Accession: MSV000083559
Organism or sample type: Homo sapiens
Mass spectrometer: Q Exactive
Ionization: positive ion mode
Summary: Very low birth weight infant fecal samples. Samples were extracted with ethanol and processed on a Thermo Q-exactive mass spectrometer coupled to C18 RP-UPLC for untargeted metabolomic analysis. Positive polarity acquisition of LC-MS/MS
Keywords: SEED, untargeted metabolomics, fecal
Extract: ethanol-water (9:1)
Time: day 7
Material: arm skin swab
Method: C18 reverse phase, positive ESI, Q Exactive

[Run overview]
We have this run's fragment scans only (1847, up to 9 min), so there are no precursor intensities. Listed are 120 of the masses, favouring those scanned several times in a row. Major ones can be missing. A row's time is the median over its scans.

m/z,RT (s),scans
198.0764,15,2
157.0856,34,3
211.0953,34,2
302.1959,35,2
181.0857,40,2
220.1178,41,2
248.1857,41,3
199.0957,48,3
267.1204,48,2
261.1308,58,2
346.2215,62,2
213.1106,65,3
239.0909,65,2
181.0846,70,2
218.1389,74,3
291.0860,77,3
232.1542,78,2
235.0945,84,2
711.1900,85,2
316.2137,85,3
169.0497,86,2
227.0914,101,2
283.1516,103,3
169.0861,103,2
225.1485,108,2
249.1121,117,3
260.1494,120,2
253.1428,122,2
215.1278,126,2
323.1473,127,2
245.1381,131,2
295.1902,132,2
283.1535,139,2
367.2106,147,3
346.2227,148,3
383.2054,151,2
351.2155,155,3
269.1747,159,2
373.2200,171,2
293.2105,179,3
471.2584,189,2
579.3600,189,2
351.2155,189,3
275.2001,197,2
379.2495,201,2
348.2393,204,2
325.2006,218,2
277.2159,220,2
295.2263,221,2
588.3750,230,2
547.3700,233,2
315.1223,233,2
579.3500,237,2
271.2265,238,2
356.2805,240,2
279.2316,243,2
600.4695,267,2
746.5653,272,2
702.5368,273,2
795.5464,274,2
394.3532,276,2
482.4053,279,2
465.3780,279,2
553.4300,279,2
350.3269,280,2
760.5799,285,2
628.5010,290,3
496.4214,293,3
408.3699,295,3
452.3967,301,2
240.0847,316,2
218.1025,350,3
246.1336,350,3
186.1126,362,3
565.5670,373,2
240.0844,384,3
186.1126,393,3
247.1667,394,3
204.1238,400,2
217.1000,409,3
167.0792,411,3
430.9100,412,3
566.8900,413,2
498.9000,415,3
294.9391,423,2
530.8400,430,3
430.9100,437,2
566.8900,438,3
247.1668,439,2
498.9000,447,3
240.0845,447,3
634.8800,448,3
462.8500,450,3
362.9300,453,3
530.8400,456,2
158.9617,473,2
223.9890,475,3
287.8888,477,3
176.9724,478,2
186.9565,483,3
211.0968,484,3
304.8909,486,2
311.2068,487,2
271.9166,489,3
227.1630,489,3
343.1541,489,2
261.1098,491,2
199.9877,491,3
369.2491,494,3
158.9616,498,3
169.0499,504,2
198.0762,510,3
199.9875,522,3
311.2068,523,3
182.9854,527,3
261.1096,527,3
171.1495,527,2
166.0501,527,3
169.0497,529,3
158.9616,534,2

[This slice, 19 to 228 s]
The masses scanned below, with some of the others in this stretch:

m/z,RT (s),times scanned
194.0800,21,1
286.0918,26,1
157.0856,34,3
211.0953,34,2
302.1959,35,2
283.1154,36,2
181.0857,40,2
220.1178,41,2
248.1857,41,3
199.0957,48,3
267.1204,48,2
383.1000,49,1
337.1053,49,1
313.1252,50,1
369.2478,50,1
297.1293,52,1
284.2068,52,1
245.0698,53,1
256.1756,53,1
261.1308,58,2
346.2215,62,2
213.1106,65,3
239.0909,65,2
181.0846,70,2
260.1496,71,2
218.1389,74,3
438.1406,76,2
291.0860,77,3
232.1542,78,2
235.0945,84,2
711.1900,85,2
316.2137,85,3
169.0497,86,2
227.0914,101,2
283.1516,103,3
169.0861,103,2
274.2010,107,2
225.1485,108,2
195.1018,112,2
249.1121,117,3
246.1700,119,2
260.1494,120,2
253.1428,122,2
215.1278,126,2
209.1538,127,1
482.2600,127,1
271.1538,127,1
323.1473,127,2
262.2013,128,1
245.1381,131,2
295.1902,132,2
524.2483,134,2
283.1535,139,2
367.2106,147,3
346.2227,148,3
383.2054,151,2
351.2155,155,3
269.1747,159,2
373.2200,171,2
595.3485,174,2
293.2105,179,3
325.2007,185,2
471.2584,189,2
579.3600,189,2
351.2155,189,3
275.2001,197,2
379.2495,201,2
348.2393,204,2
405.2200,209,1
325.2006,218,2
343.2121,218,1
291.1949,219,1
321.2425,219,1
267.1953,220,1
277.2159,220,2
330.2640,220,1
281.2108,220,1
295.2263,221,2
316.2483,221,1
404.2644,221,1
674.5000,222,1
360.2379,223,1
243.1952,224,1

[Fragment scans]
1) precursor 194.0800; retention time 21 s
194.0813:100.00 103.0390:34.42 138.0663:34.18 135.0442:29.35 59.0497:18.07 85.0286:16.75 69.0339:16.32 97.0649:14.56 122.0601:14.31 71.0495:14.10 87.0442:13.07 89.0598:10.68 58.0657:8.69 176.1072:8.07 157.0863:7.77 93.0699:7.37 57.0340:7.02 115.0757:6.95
The ion is C10H12NO3+. A better scan would help confirm this. Confidence 0.92.
Fragment ions: 57.0340: C3H5O+; 58.0657: C3H8N+; 59.0497: C3H7O+; 69.0339: C4H5O+; 71.0495: C4H7O+; 85.0286: C4H5O2+; 87.0442: C4H7O2+; 89.0598: C4H9O2+; 93.0699: C7H9+; 97.0649: C6H9O+ (loss of C4H3NO2); 103.0390: C4H7O3+ (loss of C6H5N); 122.0601: C7H8NO+ (loss of C3H4O2); 135.0442: C8H7O2+ (loss of C2H5NO); 194.0813: C10H12NO3+ precursor

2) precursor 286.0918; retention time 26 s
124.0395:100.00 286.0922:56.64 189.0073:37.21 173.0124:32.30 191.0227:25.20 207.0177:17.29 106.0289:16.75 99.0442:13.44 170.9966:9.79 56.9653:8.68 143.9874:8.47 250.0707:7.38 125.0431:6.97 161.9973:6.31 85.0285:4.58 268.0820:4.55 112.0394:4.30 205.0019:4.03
The ion is C12H16NO7+. A better scan would help confirm this. Confidence 0.97.
Fragment ions: 85.0285: C4H5O2+; 99.0442: C5H7O2+; 106.0289: C6H4NO+; 112.0394: C5H6NO2+; 124.0395: C6H6NO2+; 191.0227: C9H5NO4+•; 207.0177: C9H5NO5+•; 250.0707: C12H12NO5+ (loss of 2 H2O); 268.0820: C12H14NO6+ (loss of H2O); 286.0922: C12H16NO7+ precursor
Candidates, with the chance of each: Buchananine, O=C(OCC1OC(O)C(O)C(O)C1O)c1cccnc1 as [M+H]+ 0.23; O=CC(O)C(O)C(O)C(O)COC(=O)c1ccncc1 as [M+H]+ 0.05; O=CC(O)C(O)C(O)C(O)COC(=O)c1cccnc1 as [M+H]+ 0.04; N-Glucosylnicotinate, O=C(O)c1ccc[n+](C2OC(CO)C(O)C(O)C2O)c1 as [M]+ 0.03; not listed 0.65

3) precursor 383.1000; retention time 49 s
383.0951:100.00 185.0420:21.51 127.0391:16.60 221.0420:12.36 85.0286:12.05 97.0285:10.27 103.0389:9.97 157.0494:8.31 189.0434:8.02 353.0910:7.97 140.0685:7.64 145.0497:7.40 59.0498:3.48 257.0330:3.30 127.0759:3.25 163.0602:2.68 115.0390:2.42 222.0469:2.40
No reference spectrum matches. No formula scored well. Precursor loses CH2O to 353.0910. Small ions: 127.0759 C7H11O2+, 115.0390 C5H7O3+, 103.0389 C4H7O3+, 85.0286 C4H5O2+, 59.0498 C3H7O+.

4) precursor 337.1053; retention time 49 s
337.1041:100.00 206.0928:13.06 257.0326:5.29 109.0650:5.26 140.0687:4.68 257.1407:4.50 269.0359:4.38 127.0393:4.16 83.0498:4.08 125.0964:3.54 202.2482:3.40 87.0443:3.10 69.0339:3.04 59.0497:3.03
Tentative composition C18H18NaO5+. A better scan would help confirm this.

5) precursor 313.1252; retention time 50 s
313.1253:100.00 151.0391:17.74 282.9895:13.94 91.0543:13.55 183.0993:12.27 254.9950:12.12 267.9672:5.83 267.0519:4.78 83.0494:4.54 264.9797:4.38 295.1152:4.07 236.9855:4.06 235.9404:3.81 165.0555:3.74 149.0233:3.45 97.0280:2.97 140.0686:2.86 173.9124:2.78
Tentative composition C13H22NaO7+. A better scan would help confirm this. Confidence 0.73.
Fragment ions: 83.0494: C5H7O+; 91.0543: C7H7+; 97.0280: C5H5O2+; 149.0233: C8H5O3+; 151.0391: C8H7O3+; 165.0555: C9H9O3+; 183.0993: C8H16NaO3+; 295.1152: C13H20NaO6+ (loss of H2O); 313.1253: C13H22NaO7+ precursor

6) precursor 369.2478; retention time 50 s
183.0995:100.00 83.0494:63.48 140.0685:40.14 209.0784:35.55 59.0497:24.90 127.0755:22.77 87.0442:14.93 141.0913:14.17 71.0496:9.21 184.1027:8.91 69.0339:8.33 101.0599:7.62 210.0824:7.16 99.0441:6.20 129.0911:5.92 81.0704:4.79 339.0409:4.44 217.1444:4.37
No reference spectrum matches. No formula scored well. Small ions: 87.0442 C4H7O2+, 71.0496 C4H7O+, 59.0497 C3H7O+.

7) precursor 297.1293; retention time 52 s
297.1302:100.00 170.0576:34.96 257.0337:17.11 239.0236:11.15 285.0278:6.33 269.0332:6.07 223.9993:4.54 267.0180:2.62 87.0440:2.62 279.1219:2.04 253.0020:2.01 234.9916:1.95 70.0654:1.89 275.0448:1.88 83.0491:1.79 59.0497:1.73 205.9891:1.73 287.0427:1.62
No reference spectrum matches. No formula scored well. Small ions: 87.0440 C4H7O2+, 70.0654 C4H8N+.

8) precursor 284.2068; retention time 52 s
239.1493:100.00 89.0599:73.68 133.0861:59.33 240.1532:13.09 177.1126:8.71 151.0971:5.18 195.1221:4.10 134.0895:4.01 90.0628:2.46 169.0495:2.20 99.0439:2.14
Tentatively 3,6,9,12,15-Pentaoxaheptadecan-1-ol, CCOCCOCCOCCOCCOCCO (C12H26O6, [M+NH4]+). Confidence 0.55.
Fragment ions: 89.0599: C4H9O2+; 133.0861: C6H13O3+; 151.0971: C6H15O4+; 195.1221: C8H19O5+ (loss of C4H11NO); 239.1493: C10H23O6+ (loss of C2H7N)
Candidates for C12H26O6 [M+NH4]+, with the chance of each: 3,6,9,12,15-Pentaoxaheptadecan-1-ol, CCOCCOCCOCCOCCOCCO 0.55; not listed 0.45

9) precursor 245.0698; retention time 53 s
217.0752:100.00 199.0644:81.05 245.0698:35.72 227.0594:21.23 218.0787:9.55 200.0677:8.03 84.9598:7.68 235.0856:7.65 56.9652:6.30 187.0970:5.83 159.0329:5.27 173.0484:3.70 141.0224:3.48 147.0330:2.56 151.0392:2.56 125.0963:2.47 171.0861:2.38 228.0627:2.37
Reads as metal adduct ion. Confidence 0.85.

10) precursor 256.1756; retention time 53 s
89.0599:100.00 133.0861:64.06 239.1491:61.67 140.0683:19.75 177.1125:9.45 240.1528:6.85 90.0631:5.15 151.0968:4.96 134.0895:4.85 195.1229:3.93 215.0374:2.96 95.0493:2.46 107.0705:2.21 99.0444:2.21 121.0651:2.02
[M+NH4]+ of C10H22O6, probably pentaethylene glycol, OCCOCCOCCOCCOCCO. Confidence 0.90.
Fragment ions: 89.0599: C4H9O2+ (piece *CCOCCO); 133.0861: C6H13O3+ (piece *CCOCCOCCO); 151.0968: C6H15O4+ (piece *OCCOCCOCCO); 177.1125: C8H17O4+ (piece *CCOCCOCCOCCO); 239.1491: C10H23O6+ (loss of NH3)
Candidates for C10H22O6 [M+NH4]+, with the chance of each: pentaethylene glycol, OCCOCCOCCOCCOCCO 0.90; not listed 0.10

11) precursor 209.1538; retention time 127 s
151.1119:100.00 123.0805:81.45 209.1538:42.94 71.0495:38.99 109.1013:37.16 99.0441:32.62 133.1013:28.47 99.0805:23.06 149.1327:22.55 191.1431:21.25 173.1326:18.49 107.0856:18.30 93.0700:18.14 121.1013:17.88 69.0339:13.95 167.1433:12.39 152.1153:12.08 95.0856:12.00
The ion is C13H21O2+. Confidence 1.00.
Fragment ions: 69.0339: C4H5O+; 71.0495: C4H7O+; 93.0700: C7H9+; 95.0856: C7H11+; 99.0441: C5H7O2+; 99.0805: C6H11O+; 107.0856: C8H11+; 109.1013: C8H13+; 133.1013: C10H13+ (loss of C3H8O2); 149.1327: C11H17+ (loss of C2H4O2); 151.1119: C10H15O+ (loss of C3H6O); 167.1433: C11H19O+ (loss of C2H2O); 173.1326: C13H17+ (loss of 2 H2O); 191.1431: C13H19O+ (loss of H2O); 209.1538: C13H21O2+ precursor

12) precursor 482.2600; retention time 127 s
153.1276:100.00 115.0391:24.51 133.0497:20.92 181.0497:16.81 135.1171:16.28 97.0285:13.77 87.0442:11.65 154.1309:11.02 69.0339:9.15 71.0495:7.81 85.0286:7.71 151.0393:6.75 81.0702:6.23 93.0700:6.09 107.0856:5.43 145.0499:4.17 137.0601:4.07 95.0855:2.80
C21H40NO11+; most likely C21H36O11 as [M+NH4]+. No structure assigned. Confidence 0.99.
Fragment ions: 69.0339: C4H5O+; 71.0495: C4H7O+; 81.0702: C6H9+; 85.0286: C4H5O2+; 87.0442: C4H7O2+; 93.0700: C7H9+; 97.0285: C5H5O2+; 107.0856: C8H11+; 115.0391: C5H7O3+; 133.0497: C5H9O4+; 135.1171: C10H15+; 137.0601: C8H9O2+; 145.0499: C6H9O4+; 151.0393: C8H7O3+; 153.1276: C10H17O+; 181.0497: C9H9O4+
Candidates for C21H36O11 [M+NH4]+, with the chance of each: C=CC1(C)CCC(C(C)(C)OC2OC(COC3OCC(O)(CO)C3O)C(O)C(O)C2O)O1 0.13; CC1(C)C2CCC(O)(COC3OC(COC4OCC(O)(CO)C4O)C(O)C(O)C3O)C1C2 0.04; CC1(C)OC2(C)CCC1CC2OC1OC(COC2OCC(O)(CO)C2O)C(O)C(O)C1O 0.04; Linalool oxide D 3-[apiosyl-(1->6)-glucoside], C=CC1(C)CCC(OC2OC(COC3OCC(O)(CO)C3O)C(O)C(O)C2O)C(C)(C)O1 0.04; not listed 0.75

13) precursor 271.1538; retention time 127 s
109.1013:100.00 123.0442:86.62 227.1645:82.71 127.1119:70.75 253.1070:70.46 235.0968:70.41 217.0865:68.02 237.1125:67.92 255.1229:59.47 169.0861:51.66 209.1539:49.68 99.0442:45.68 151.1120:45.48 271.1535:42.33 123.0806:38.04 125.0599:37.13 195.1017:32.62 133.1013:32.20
The ion is C14H23O5+. This ion alone may not settle the call. Confidence 0.94.
Fragment ions: 99.0442: C5H7O2+; 109.1013: C8H13+; 123.0442: C7H7O2+; 125.0599: C7H9O2+; 127.1119: C8H15O+; 133.1013: C10H13+; 151.1120: C10H15O+; 169.0861: C9H13O3+; 195.1017: C11H15O3+ (loss of C3H8O2); 209.1539: C13H21O2+ (loss of CH2O3); 227.1645: C13H23O3+ (loss of CO2); 237.1125: C13H17O4+; 255.1229: C13H19O5+ (loss of CH4); 271.1535: C14H23O5+ precursor

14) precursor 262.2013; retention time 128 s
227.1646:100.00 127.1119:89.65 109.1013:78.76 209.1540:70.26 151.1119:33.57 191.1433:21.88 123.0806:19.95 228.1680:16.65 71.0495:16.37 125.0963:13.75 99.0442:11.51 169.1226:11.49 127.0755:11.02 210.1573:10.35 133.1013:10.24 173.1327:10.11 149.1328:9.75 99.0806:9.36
C13H28NO4+; most likely C13H24O4 as [M+NH4]+. No structure assigned. Confidence 0.99.
Fragment ions: 71.0495: C4H7O+; 99.0442: C5H7O2+; 99.0806: C6H11O+; 109.1013: C8H13+; 127.0755: C7H11O2+; 127.1119: C8H15O+; 133.1013: C10H13+; 149.1328: C11H17+; 151.1119: C10H15O+; 169.1226: C10H17O2+; 173.1327: C13H17+; 191.1433: C13H19O+; 209.1540: C13H21O2+ (loss of 2 H2O + NH3); 227.1646: C13H23O3+ (loss of H2O + NH3)
Candidates for C13H24O4 [M+NH4]+, with the chance of each: CC(=O)CCC(O)C1(C)CCC(C(C)(C)O)O1 0.11; not listed 0.89

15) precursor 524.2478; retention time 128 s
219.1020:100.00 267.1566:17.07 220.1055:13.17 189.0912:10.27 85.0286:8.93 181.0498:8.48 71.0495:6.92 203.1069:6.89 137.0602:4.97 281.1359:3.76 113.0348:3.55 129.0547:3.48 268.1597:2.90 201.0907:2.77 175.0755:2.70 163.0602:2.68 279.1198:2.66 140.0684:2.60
C26H38NO10+; most likely C26H34O10 as [M+NH4]+. No structure assigned. Confidence 0.95. Likely class: Lignan glycosides.
Fragment ions: 71.0495: C4H7O+; 85.0286: C4H5O2+; 137.0602: C8H9O2+; 181.0498: C9H9O4+; 189.0912: C12H13O2+; 203.1069: C13H15O2+; 219.1020: C13H15O3+

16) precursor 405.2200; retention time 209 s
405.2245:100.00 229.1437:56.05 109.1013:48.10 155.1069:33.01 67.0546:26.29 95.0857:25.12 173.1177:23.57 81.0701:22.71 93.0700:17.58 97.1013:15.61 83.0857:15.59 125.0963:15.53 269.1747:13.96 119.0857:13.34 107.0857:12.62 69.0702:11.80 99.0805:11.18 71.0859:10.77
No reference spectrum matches. Candidate ion formulas, none certain: C23H34O4P+ 0.09. Small ions: 119.0857 C9H11+, 109.1013 C8H13+, 107.0857 C8H11+, 97.1013 C7H13+, 95.0857 C7H11+, 93.0700 C7H9+, 83.0857 C6H11+, 81.0701 C6H9+, 71.0859 C5H11+, 69.0702 C5H9+, 67.0546 C5H7+.

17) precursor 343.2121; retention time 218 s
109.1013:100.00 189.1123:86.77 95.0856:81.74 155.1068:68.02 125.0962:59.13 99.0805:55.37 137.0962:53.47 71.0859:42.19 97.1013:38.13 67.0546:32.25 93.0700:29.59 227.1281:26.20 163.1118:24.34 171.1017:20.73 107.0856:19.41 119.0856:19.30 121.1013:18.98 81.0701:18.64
The ion is C18H31O6+. Confidence 0.96.
Fragment ions: 67.0546: C5H7+; 71.0859: C5H11+; 81.0701: C6H9+; 93.0700: C7H9+; 95.0856: C7H11+; 97.1013: C7H13+; 99.0805: C6H11O+; 107.0856: C8H11+; 109.1013: C8H13+; 119.0856: C9H11+; 137.0962: C9H13O+; 155.1068: C9H15O2+; 163.1118: C11H15O+; 171.1017: C9H15O3+; 189.1123: C9H17O4+; 227.1281: C12H19O4+

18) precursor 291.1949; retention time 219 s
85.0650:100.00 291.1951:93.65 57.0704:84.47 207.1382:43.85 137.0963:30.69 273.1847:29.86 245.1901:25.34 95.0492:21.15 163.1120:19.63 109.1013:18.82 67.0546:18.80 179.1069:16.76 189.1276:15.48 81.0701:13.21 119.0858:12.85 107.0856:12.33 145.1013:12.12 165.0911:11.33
The ion is C18H27O3+. Confidence 0.99.
Fragment ions: 57.0704: C4H9+; 67.0546: C5H7+; 81.0701: C6H9+; 85.0650: C5H9O+; 95.0492: C6H7O+; 107.0856: C8H11+; 109.1013: C8H13+; 119.0858: C9H11+; 137.0963: C9H13O+; 145.1013: C11H13+; 163.1120: C11H15O+; 165.0911: C10H13O2+; 179.1069: C11H15O2+; 189.1276: C13H17O+; 207.1382: C13H19O2+ (loss of C5H8O); 245.1901: C17H25O+ (loss of CH2O2); 273.1847: C18H25O2+ (loss of H2O); 291.1951: C18H27O3+ precursor

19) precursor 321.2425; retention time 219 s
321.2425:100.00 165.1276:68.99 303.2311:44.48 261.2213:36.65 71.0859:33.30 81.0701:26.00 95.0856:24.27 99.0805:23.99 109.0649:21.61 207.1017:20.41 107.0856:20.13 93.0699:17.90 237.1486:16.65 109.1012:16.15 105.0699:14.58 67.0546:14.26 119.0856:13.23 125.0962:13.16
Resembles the [M+H-2H2O]+ spectrum of 8-hydroxy-8-(3-octyloxiran-2-yl)octanoic acid (CCCCCCCCC1OC1C(O)CCCCCCC(=O)O, m/z 279.2319); the precursor differs by +C2H2O. Ion formula C20H33O3+. The formula is firmer than the structure.
Fragment ions: 67.0546: C5H7+; 71.0859: C5H11+; 81.0701: C6H9+; 93.0699: C7H9+; 95.0856: C7H11+; 99.0805: C6H11O+; 105.0699: C8H9+; 107.0856: C8H11+; 109.0649: C7H9O+; 109.1012: C8H13+; 119.0856: C9H11+; 165.1276: C11H17O+; 237.1486: C14H21O3+ (loss of C6H12); 261.2213: C18H29O+ (loss of C2H4O2); 303.2311: C20H31O2+ (loss of H2O); 321.2425: C20H33O3+ precursor

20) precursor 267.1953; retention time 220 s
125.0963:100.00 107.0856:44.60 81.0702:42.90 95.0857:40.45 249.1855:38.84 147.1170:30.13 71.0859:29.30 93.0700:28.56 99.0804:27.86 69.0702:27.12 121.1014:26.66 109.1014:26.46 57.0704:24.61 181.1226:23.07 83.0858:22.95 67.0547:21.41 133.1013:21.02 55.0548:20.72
The ion is C16H27O3+. Confidence 0.99.
Fragment ions: 55.0548: C4H7+; 57.0704: C4H9+; 67.0547: C5H7+; 69.0702: C5H9+; 71.0859: C5H11+; 81.0702: C6H9+; 83.0858: C6H11+; 93.0700: C7H9+; 95.0857: C7H11+; 99.0804: C6H11O+; 107.0856: C8H11+; 109.1014: C8H13+; 133.1013: C10H13+; 147.1170: C11H15+; 181.1226: C11H17O2+ (loss of C5H10O); 249.1855: C16H25O2+ (loss of H2O)

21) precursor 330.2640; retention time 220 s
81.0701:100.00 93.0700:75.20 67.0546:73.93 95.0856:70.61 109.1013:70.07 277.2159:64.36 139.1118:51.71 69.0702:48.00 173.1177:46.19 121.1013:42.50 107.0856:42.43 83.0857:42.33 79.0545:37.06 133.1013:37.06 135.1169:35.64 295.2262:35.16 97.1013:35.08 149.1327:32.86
[M+NH4]+ of C18H32O4; a weak lead is CCCCCC1OC1CC1OC1CCCCCCCC(=O)O or something close to it. Confidence 0.51.
Fragment ions: 67.0546: C5H7+; 69.0702: C5H9+; 79.0545: C6H7+; 81.0701: C6H9+; 83.0857: C6H11+; 93.0700: C7H9+; 95.0856: C7H11+; 97.1013: C7H13+; 107.0856: C8H11+; 109.1013: C8H13+; 133.1013: C10H13+; 135.1169: C10H15+; 139.1118: C9H15O+; 149.1327: C11H17+; 173.1177: C9H17O3+; 277.2159: C18H29O2+ (loss of 2 H2O + NH3); 295.2262: C18H31O3+ (loss of H2O + NH3)
Candidates for C18H32O4 [M+NH4]+, with the chance of each: CCCCCC1OC1CC1OC1CCCCCCCC(=O)O 0.41; not listed 0.59

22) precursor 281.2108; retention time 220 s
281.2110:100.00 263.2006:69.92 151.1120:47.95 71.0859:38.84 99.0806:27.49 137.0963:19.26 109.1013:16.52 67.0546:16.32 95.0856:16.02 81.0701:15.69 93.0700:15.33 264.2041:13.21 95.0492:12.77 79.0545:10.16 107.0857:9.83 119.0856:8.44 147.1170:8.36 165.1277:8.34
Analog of FA 18:2;O; mass difference -16.0313, -CH4. That gives C17H28O3 ([M+H]+). The link is tentative.
Fragment ions: 67.0546: C5H7+; 71.0859: C5H11+; 79.0545: C6H7+; 81.0701: C6H9+; 93.0700: C7H9+; 95.0492: C6H7O+; 95.0856: C7H11+; 99.0806: C6H11O+; 107.0857: C8H11+; 109.1013: C8H13+; 119.0856: C9H11+; 137.0963: C9H13O+; 147.1170: C11H15+; 151.1120: C10H15O+; 165.1277: C11H17O+; 263.2006: C17H27O2+ (loss of H2O); 281.2110: C17H29O3+ precursor

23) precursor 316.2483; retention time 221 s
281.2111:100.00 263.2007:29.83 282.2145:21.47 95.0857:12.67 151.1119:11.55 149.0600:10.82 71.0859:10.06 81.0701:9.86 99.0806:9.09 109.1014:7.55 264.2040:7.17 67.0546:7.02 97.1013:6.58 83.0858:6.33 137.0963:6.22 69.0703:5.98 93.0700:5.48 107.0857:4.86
The ion is C17H34NO4+. Confidence 1.00.
Fragment ions: 67.0546: C5H7+; 69.0703: C5H9+; 71.0859: C5H11+; 81.0701: C6H9+; 83.0858: C6H11+; 93.0700: C7H9+; 95.0857: C7H11+; 97.1013: C7H13+; 99.0806: C6H11O+; 107.0857: C8H11+; 109.1014: C8H13+; 137.0963: C9H13O+; 149.0600: C9H9O2+; 151.1119: C10H15O+; 263.2007: C17H27O2+ (loss of 2 H2O + NH3); 281.2111: C17H29O3+ (loss of H2O + NH3)

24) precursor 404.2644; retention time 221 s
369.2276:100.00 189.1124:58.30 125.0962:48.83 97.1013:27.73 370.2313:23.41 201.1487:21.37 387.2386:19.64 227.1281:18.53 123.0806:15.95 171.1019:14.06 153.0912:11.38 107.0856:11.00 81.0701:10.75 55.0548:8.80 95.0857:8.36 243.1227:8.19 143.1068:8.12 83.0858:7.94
C20H38NO7+; most likely C20H34O7 as [M+NH4]+. No structure assigned. Confidence 0.96.
Fragment ions: 55.0548: C4H7+; 81.0701: C6H9+; 83.0858: C6H11+; 95.0857: C7H11+; 97.1013: C7H13+; 107.0856: C8H11+; 143.1068: C8H15O2+; 153.0912: C9H13O2+; 171.1019: C9H15O3+; 189.1124: C9H17O4+; 201.1487: C11H21O3+; 227.1281: C12H19O4+; 243.1227: C12H19O5+; 369.2276: C20H33O6+ (loss of H2O + NH3); 387.2386: C20H35O7+ (loss of NH3)

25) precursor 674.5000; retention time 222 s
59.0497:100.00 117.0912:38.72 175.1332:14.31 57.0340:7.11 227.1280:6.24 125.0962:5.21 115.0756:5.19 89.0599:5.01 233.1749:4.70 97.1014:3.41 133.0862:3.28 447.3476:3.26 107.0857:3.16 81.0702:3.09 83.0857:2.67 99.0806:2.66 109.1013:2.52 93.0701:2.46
PPG (11), CC(O)COC(C)COC(C)COC(C)COC(C)COC(C)COC(C)COC(C)COC(C)COC(C)COC(C)CO; C33H68O12, [M+NH4]+. No standard was run. Confidence 0.91. Likely class: Organooxygen compounds.
Fragment ions: 57.0340: C3H5O+; 59.0497: C3H7O+; 89.0599: C4H9O2+ (piece *COC(C)CO); 115.0756: C6H11O2+; 117.0912: C6H13O2+; 175.1332: C9H19O3+; 227.1280: C12H19O4+; 233.1749: C12H25O4+
Candidates for C33H68O12 [M+NH4]+, with the chance of each: PPG (11), CC(O)COC(C)COC(C)COC(C)COC(C)COC(C)COC(C)COC(C)COC(C)COC(C)COC(C)CO 0.91; not listed 0.09

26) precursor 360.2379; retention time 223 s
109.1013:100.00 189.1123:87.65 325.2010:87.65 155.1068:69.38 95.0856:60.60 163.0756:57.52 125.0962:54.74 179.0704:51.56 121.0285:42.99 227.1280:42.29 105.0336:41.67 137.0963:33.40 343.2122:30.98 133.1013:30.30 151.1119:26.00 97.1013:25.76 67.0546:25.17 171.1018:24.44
The ion is C18H34NO6+. Confidence 1.00.
Fragment ions: 67.0546: C5H7+; 95.0856: C7H11+; 97.1013: C7H13+; 105.0336: C7H5O+; 109.1013: C8H13+; 121.0285: C7H5O2+; 133.1013: C10H13+; 137.0963: C9H13O+; 151.1119: C10H15O+; 155.1068: C9H15O2+; 163.0756: C10H11O2+; 171.1018: C9H15O3+; 179.0704: C10H11O3+; 189.1123: C9H17O4+; 227.1280: C12H19O4+; 325.2010: C18H29O5+ (loss of H2O + NH3); 343.2122: C18H31O6+ (loss of NH3)

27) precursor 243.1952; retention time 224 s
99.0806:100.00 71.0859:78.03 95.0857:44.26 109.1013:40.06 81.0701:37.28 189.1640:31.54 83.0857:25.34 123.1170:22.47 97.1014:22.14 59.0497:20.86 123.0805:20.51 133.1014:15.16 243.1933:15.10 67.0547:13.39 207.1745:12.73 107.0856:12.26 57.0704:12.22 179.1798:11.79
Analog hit: FA 18:2;O | [M+H]+ | delta -54.0470 | -C4H6. Formula C14H26O3, [M+H]+. The formula is firmer than the structure.
Fragment ions: 57.0704: C4H9+; 67.0547: C5H7+; 71.0859: C5H11+; 81.0701: C6H9+; 83.0857: C6H11+; 95.0857: C7H11+; 97.1014: C7H13+; 99.0806: C6H11O+; 107.0856: C8H11+; 109.1013: C8H13+; 123.1170: C9H15+; 133.1014: C10H13+; 179.1798: C13H23+ (loss of CH2O2 + H2O); 189.1640: C14H21+ (loss of 3 H2O); 207.1745: C14H23O+ (loss of 2 H2O); 243.1933: C14H27O3+ precursor

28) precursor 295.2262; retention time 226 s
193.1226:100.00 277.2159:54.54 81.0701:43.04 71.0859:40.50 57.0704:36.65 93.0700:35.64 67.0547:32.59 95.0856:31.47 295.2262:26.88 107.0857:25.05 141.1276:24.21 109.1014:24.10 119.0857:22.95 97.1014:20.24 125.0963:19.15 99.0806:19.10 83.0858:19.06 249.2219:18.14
Appears at about the same time as scan 21, and together they fit one molecule, C18H32O4, as [M+NH4]+ there and [M+H-H2O]+ here. That would make the ion C18H31O3+.
Fragment ions: 57.0704: C4H9+; 67.0547: C5H7+; 71.0859: C5H11+; 81.0701: C6H9+; 83.0858: C6H11+; 93.0700: C7H9+; 95.0856: C7H11+; 97.1014: C7H13+; 99.0806: C6H11O+; 107.0857: C8H11+; 109.1014: C8H13+; 119.0857: C9H11+; 141.1276: C9H17O+; 193.1226: C12H17O2+; 249.2219: C17H29O+ (loss of CH2O2); 277.2159: C18H29O2+ (loss of H2O); 295.2262: C18H31O3+ precursor

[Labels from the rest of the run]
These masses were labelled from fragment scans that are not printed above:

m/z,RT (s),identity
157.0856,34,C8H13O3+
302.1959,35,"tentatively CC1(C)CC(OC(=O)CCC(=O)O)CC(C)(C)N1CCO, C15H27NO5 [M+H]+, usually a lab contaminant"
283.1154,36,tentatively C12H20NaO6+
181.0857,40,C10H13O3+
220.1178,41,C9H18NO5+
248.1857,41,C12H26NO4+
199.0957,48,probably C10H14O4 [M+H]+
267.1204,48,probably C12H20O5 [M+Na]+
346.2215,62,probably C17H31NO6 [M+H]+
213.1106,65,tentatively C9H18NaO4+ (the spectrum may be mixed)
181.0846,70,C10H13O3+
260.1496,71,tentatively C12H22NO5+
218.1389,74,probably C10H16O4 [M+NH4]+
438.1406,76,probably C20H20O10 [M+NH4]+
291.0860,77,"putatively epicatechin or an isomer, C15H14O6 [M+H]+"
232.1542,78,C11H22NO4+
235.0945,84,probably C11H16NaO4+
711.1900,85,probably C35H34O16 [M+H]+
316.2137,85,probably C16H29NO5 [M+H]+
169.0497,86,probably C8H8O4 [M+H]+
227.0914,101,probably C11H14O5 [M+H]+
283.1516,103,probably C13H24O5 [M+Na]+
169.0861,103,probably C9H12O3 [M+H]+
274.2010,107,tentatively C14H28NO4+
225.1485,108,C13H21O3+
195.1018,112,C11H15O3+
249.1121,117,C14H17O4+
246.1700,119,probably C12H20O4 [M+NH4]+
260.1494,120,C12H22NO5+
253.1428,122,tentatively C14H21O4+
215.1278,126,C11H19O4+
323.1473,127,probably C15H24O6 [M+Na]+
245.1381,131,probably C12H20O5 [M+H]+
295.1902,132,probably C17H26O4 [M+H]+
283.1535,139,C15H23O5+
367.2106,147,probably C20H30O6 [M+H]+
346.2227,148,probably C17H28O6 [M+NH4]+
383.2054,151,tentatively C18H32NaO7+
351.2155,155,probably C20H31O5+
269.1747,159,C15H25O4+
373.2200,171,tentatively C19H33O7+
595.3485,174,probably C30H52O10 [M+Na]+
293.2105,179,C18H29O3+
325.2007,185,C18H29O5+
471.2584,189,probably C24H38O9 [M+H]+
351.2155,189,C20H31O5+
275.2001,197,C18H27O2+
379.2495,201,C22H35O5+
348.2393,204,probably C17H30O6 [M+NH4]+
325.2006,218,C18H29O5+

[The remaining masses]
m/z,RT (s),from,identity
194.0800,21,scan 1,probably C10H12NO3+
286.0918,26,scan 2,probably C12H16NO7+
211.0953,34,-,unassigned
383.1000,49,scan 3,unassigned
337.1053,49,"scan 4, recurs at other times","tentatively C18H18NaO5+ (perhaps background, or a peak's tail)"
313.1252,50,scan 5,tentatively C13H22NaO7+
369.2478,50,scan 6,unassigned
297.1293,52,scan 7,unassigned
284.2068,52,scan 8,"tentatively 3,6,9,12,15-Pentaoxaheptadecan-1-ol, C12H26O6 [M+NH4]+, usually a lab contaminant"
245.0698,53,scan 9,probably a metal adduct ion
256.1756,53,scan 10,"likely pentaethylene glycol, C10H22O6 [M+NH4]+, usually a lab contaminant"
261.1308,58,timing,"probably [M+Na]+ of the molecule that gives 256.1756 (likely pentaethylene glycol), usually a lab contaminant"
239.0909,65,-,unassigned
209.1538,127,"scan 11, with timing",probably [M+H-2H2O]+ of the molecule that gives 262.2013 (C13H24O4)
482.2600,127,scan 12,probably C21H36O11 [M+NH4]+
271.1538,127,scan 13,probably C14H23O5+
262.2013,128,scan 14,probably C13H24O4 [M+NH4]+
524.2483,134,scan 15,probably C26H34O10 [M+NH4]+
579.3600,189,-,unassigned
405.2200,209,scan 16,unassigned
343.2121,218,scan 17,C18H31O6+
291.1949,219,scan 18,C18H27O3+
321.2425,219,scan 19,C20H33O3+
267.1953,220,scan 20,C16H27O3+
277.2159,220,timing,probably [M+H-2H2O]+ of the molecule that gives 330.2640 (tentatively CCCCCC1OC1CC1OC1CCCCCCCC(=O)O or an isomer)
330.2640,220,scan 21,"tentatively CCCCCC1OC1CC1OC1CCCCCCCC(=O)O or an isomer, C18H32O4 [M+NH4]+"
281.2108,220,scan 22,probably C17H28O3 [M+H]+
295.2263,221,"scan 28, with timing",probably [M+H-H2O]+ of the molecule that gives 330.2640 (tentatively CCCCCC1OC1CC1OC1CCCCCCCC(=O)O or an isomer)
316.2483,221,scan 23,C17H34NO4+
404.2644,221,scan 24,probably C20H34O7 [M+NH4]+
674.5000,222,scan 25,"PPG (11), C33H68O12 [M+NH4]+, usually a lab contaminant"
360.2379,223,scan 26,C18H34NO6+
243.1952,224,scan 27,probably C14H26O3 [M+H]+

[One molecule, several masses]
- At 53 s, 2 masses probably come from one molecule, likely pentaethylene glycol (C10H22O6), usually a lab contaminant: 256.1756 [M+NH4]+ and 261.1308 [M+Na]+.
- At 128 s, 2 masses probably come from one molecule, C13H24O4: 262.2013 [M+NH4]+ and 209.1538 [M+H-2H2O]+.
- At 220 s, 3 masses probably come from one molecule, tentatively CCCCCC1OC1CC1OC1CCCCCCCC(=O)O or an isomer (C18H32O4): 330.2640 [M+NH4]+, 295.2263 [M+H-H2O]+ and 277.2159 [M+H-2H2O]+.